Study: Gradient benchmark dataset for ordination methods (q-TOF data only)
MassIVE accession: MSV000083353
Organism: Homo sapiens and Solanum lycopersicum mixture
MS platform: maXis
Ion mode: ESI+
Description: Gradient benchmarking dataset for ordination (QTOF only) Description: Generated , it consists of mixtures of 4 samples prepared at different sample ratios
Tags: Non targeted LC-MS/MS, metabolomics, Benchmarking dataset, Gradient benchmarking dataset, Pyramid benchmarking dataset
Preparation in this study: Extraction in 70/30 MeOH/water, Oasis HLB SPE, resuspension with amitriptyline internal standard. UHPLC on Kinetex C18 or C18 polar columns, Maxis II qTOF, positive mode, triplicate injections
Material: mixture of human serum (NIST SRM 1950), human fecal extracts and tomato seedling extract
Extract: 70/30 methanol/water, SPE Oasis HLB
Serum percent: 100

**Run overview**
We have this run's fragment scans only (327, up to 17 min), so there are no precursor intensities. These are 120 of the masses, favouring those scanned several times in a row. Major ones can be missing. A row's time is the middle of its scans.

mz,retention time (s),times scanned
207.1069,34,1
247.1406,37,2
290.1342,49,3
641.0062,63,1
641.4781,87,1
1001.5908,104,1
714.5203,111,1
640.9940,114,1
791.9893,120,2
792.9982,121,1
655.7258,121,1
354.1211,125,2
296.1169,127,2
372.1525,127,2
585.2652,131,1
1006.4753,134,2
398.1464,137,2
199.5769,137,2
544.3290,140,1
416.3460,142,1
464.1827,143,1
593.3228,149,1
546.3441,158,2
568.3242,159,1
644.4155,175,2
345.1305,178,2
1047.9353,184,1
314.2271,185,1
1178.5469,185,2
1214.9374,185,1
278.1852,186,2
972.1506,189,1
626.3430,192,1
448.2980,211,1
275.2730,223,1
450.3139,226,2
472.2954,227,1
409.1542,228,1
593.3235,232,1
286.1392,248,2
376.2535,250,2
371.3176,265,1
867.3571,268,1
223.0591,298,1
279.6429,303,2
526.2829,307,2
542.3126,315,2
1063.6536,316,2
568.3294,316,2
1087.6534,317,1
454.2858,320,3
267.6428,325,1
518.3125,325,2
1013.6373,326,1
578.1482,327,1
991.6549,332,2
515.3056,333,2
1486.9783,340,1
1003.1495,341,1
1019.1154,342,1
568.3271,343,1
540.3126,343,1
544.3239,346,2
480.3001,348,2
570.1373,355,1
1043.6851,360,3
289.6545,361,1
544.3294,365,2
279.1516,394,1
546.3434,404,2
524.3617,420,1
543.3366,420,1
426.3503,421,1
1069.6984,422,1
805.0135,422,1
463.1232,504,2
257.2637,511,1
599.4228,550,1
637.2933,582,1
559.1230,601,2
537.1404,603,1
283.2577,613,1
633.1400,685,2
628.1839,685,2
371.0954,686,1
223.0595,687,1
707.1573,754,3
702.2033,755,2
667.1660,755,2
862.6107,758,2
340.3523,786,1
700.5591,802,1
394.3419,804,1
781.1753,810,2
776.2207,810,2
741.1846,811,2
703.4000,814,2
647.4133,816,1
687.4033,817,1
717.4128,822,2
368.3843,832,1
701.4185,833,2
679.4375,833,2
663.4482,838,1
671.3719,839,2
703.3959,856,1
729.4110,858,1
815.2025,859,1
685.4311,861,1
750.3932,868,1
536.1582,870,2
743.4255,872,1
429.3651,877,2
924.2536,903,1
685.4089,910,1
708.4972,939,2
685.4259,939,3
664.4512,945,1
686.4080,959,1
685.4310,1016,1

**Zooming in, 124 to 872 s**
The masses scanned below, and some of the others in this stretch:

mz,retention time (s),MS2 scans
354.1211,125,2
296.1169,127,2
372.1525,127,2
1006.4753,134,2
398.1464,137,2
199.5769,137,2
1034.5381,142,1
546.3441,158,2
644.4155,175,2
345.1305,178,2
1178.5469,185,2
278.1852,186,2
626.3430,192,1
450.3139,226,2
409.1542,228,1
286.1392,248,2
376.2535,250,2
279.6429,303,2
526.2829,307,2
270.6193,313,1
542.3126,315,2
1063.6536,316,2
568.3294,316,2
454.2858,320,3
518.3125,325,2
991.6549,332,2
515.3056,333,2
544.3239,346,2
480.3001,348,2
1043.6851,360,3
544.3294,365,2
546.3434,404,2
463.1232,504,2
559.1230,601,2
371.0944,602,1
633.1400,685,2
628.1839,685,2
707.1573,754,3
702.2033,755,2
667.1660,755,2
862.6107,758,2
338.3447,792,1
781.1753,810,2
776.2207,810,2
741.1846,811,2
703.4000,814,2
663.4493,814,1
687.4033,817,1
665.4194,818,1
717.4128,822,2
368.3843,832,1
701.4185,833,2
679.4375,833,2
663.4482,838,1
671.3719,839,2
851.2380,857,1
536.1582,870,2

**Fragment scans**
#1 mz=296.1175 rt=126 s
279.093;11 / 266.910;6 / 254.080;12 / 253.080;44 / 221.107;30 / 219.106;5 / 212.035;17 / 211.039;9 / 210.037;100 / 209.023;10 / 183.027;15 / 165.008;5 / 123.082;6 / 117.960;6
Tentatively c1ccc2c(c1)N=C(N1CCNCC1)c1ccccc1S2 (C17H17N3S, [M+H]+).
Annotated peaks: m/z 279.093 C17H15N2S+ (NH3 lost) | m/z 253.080 C15H13N2S+ (C2H5N lost) | m/z 221.107 C15H13N2+ (C2H5NS lost) | m/z 210.037 C13H8NS+ (C4H10N2 lost) | m/z 183.027 C12H7S+
Chance of each structure for C17H17N3S [M+H]+: c1ccc2c(c1)N=C(N1CCNCC1)c1ccccc1S2: 56% | something else: 44%

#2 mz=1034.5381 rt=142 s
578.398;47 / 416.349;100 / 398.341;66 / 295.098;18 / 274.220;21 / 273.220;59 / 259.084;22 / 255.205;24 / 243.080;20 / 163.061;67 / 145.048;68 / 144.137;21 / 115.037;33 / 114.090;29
Tentative composition C50H82NO21+. The selected precursor is its M+2 isotope peak.

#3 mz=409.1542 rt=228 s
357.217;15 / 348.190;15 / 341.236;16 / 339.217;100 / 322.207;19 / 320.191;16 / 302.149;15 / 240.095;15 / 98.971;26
Tentative composition C20H26ClN2O5+. This scan alone may not settle the call.

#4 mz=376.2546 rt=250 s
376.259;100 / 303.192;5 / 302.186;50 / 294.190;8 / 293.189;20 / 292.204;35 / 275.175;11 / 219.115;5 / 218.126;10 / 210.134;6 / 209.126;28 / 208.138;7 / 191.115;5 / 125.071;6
Tentative composition C21H34N3O3+.
Annotated peaks: m/z 376.259 C21H34N3O3+ (precursor) | m/z 302.186 C17H24N3O2+ (C4H10O lost) | m/z 275.175 C16H23N2O2+ | m/z 219.115 C12H15N2O2+ | m/z 218.126 C12H16N3O+ | m/z 209.126 C11H17N2O2+ | m/z 125.071 C6H9N2O+
Chance of each structure for C21H33N3O3 [M+H]+: CC(C)(C)C(=O)Nc1cc(NC(=O)C(C)(C)C)cc(NC(=O)C(C)(C)C)c1: 43% | CC(C)CC(=O)Nc1cc(NC(=O)C(C)(C)C)cc(NC(=O)C(C)(C)C)c1: 4% | something else: 53%

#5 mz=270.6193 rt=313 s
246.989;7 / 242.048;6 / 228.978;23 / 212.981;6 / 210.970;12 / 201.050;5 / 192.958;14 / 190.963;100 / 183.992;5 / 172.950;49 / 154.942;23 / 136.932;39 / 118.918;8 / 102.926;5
Reads as inorganic or metal-containing ion.

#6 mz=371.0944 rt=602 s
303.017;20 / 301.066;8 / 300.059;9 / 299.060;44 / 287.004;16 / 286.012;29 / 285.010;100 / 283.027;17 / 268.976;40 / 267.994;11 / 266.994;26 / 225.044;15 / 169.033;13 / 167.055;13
Reads as siloxane background ion.

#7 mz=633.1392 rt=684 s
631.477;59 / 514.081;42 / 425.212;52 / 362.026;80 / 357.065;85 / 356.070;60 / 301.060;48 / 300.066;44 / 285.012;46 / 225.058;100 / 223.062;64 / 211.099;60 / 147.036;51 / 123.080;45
Likely formula C27H30O16 ([M+Na]+, ion C27H30NaO16+). This ion alone may not settle the call.
Annotated peaks: m/z 225.058 C7H13O8+ | m/z 223.062 C11H11O5+ | m/z 123.080 C8H11O+

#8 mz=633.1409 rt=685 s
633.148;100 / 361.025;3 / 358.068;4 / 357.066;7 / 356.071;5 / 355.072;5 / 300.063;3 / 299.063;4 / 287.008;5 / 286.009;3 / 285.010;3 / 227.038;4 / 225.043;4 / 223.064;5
Likely formula C27H30O16 ([M+Na]+, ion C27H30NaO16+). This ion alone may not settle the call.
Annotated peaks: m/z 633.148 C27H30NaO16+ (precursor) | m/z 299.063 C9H15O11+ | m/z 227.038 C6H11O9+

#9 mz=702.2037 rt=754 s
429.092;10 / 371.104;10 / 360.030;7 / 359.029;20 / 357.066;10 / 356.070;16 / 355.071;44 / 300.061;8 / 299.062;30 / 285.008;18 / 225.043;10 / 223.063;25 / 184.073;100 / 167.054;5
Reads as siloxane background ion.

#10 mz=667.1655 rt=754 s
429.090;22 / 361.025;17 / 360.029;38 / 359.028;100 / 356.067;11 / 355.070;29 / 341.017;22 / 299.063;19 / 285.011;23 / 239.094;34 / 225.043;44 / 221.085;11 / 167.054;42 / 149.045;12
Reads as siloxane background ion.

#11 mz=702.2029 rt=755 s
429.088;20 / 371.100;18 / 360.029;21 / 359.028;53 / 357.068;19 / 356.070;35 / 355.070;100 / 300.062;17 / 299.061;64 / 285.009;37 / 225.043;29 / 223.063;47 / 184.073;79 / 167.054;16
Reads as siloxane background ion.

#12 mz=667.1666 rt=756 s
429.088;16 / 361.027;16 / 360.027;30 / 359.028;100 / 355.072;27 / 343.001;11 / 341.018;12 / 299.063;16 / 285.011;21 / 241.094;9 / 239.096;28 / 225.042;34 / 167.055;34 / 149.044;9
Reads as siloxane background ion.

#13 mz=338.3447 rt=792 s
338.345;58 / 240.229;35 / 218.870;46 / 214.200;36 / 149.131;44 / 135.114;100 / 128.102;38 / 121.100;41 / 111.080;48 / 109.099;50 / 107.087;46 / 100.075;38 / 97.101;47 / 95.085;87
Tentative composition C22H44NO+.

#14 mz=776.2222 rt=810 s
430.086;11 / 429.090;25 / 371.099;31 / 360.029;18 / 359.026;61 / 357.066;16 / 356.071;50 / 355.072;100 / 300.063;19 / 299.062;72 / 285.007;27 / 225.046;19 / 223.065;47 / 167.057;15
Reads as siloxane background ion.

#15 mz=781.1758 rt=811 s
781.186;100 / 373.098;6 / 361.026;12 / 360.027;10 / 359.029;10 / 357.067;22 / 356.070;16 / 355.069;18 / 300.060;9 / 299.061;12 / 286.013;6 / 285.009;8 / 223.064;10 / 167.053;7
Reads as siloxane background ion. This scan alone may not settle the call.

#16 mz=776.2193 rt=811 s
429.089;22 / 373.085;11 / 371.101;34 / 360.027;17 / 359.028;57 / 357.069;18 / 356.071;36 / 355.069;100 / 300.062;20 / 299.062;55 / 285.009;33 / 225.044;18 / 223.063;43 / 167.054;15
Reads as siloxane background ion.

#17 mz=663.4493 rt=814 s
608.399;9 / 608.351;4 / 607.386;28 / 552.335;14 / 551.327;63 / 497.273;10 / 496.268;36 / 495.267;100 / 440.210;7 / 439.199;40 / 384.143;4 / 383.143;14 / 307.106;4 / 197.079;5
[M+H]+ of C42H63O4P, probably Tris(2,4-di-tert-butylphenyl)phosphate, CC(C)(C)c1ccc(OP(=O)(Oc2ccc(C(C)(C)C)cc2C(C)(C)C)Oc2ccc(C(C)(C)C)cc2C(C)(C)C)c(C(C)(C)C)c1.
Annotated peaks: m/z 607.386 C38H56O4P+ (C4H8 lost) | m/z 551.327 C34H48O4P+ | m/z 495.267 C30H40O4P+ | m/z 439.199 C26H32O4P+ | m/z 383.143 C22H24O4P+
Chance of each structure for C42H63O4P [M+H]+: Tris(2,4-di-tert-butylphenyl)phosphate, CC(C)(C)c1ccc(OP(=O)(Oc2ccc(C(C)(C)C)cc2C(C)(C)C)Oc2ccc(C(C)(C)C)cc2C(C)(C)C)c(C(C)(C)C)c1: 84% | something else: 16%

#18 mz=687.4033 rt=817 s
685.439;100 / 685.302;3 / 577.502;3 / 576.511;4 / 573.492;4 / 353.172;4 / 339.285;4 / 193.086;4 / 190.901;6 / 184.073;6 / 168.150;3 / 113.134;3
Tentative composition C44H56NaO5+. This ion alone may not settle the call.

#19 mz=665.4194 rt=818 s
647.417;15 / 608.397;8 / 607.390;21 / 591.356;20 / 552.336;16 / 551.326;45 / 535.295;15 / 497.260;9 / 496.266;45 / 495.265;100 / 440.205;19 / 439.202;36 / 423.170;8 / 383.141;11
Tentative composition C44H57O5+. This ion alone may not settle the call. Some main peaks are unassigned, so the spectrum may be mixed.

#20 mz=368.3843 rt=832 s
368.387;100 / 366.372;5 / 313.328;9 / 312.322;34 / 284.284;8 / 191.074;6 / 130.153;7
Composition C24H50NO+; not identified further.

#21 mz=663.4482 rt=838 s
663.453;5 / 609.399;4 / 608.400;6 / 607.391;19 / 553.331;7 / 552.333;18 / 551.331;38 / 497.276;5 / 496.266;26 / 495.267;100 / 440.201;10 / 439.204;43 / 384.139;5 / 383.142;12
[M+H]+ of C42H63O4P, probably Tris(2,4-di-tert-butylphenyl)phosphate, CC(C)(C)c1ccc(OP(=O)(Oc2ccc(C(C)(C)C)cc2C(C)(C)C)Oc2ccc(C(C)(C)C)cc2C(C)(C)C)c(C(C)(C)C)c1.
Annotated peaks: m/z 663.453 C42H64O4P+ (precursor) | m/z 607.391 C38H56O4P+ (C4H8 lost) | m/z 551.331 C34H48O4P+ | m/z 497.276 C30H42O4P+ | m/z 495.267 C30H40O4P+ | m/z 439.204 C26H32O4P+ | m/z 383.142 C22H24O4P+
Chance of each structure for C42H63O4P [M+H]+: Tris(2,4-di-tert-butylphenyl)phosphate, CC(C)(C)c1ccc(OP(=O)(Oc2ccc(C(C)(C)C)cc2C(C)(C)C)Oc2ccc(C(C)(C)C)cc2C(C)(C)C)c(C(C)(C)C)c1: 84% | something else: 16%

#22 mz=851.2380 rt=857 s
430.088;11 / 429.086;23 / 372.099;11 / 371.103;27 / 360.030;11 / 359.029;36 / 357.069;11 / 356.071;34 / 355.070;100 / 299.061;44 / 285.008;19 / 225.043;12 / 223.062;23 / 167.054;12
Reads as siloxane background ion.

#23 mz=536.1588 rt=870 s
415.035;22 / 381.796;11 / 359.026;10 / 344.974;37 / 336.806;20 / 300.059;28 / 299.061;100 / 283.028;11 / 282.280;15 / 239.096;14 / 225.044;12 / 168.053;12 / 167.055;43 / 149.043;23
Reads as siloxane background ion. This scan alone may not settle the call.

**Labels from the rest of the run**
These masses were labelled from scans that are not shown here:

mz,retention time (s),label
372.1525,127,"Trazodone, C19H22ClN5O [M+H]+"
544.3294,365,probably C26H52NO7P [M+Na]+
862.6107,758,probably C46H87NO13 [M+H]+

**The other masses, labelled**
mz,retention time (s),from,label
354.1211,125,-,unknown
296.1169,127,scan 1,"tentatively c1ccc2c(c1)N=C(N1CCNCC1)c1ccccc1S2, C17H17N3S [M+H]+"
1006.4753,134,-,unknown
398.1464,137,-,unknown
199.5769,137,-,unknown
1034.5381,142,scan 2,perhaps an isotope peak of C50H82NO21+
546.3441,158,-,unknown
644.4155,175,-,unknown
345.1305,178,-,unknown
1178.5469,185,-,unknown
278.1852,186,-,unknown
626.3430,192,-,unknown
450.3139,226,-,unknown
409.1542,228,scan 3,tentatively C20H26ClN2O5+
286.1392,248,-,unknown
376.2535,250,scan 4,tentatively C21H34N3O3+
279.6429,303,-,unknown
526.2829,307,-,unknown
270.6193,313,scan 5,probably an inorganic or metal-containing ion
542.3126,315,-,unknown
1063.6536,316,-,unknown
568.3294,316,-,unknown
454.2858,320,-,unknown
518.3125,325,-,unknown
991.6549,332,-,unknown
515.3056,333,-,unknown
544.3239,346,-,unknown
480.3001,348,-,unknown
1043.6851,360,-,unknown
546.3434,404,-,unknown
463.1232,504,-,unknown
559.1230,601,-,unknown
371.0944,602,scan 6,probably a siloxane background ion
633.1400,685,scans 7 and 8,probably C27H30O16 [M+Na]+
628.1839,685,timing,probably [M+NH4]+ of the molecule that gives 633.1400 (C27H30O16)
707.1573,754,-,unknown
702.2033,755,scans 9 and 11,probably a siloxane background ion
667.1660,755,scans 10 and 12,probably a siloxane background ion
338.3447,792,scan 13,tentatively C22H44NO+
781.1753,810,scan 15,probably a siloxane background ion
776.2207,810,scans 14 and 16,probably a siloxane background ion
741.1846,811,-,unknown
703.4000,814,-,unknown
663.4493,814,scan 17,"likely Tris(2,4-di-tert-butylphenyl)phosphate, C42H63O4P [M+H]+, usually a lab contaminant"
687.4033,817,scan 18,tentatively C44H56NaO5+
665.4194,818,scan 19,tentatively C44H57O5+ (the spectrum may be mixed)
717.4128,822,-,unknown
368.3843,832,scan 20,probably C24H50NO+
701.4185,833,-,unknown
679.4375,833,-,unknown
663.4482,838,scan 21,"likely Tris(2,4-di-tert-butylphenyl)phosphate, C42H63O4P [M+H]+, usually a lab contaminant"
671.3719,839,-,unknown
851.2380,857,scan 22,probably a siloxane background ion
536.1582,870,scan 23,probably a siloxane background ion

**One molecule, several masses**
- At 685 s, 2 masses probably come from one molecule, C27H30O16: 633.1400 [M+Na]+ and 628.1839 [M+NH4]+.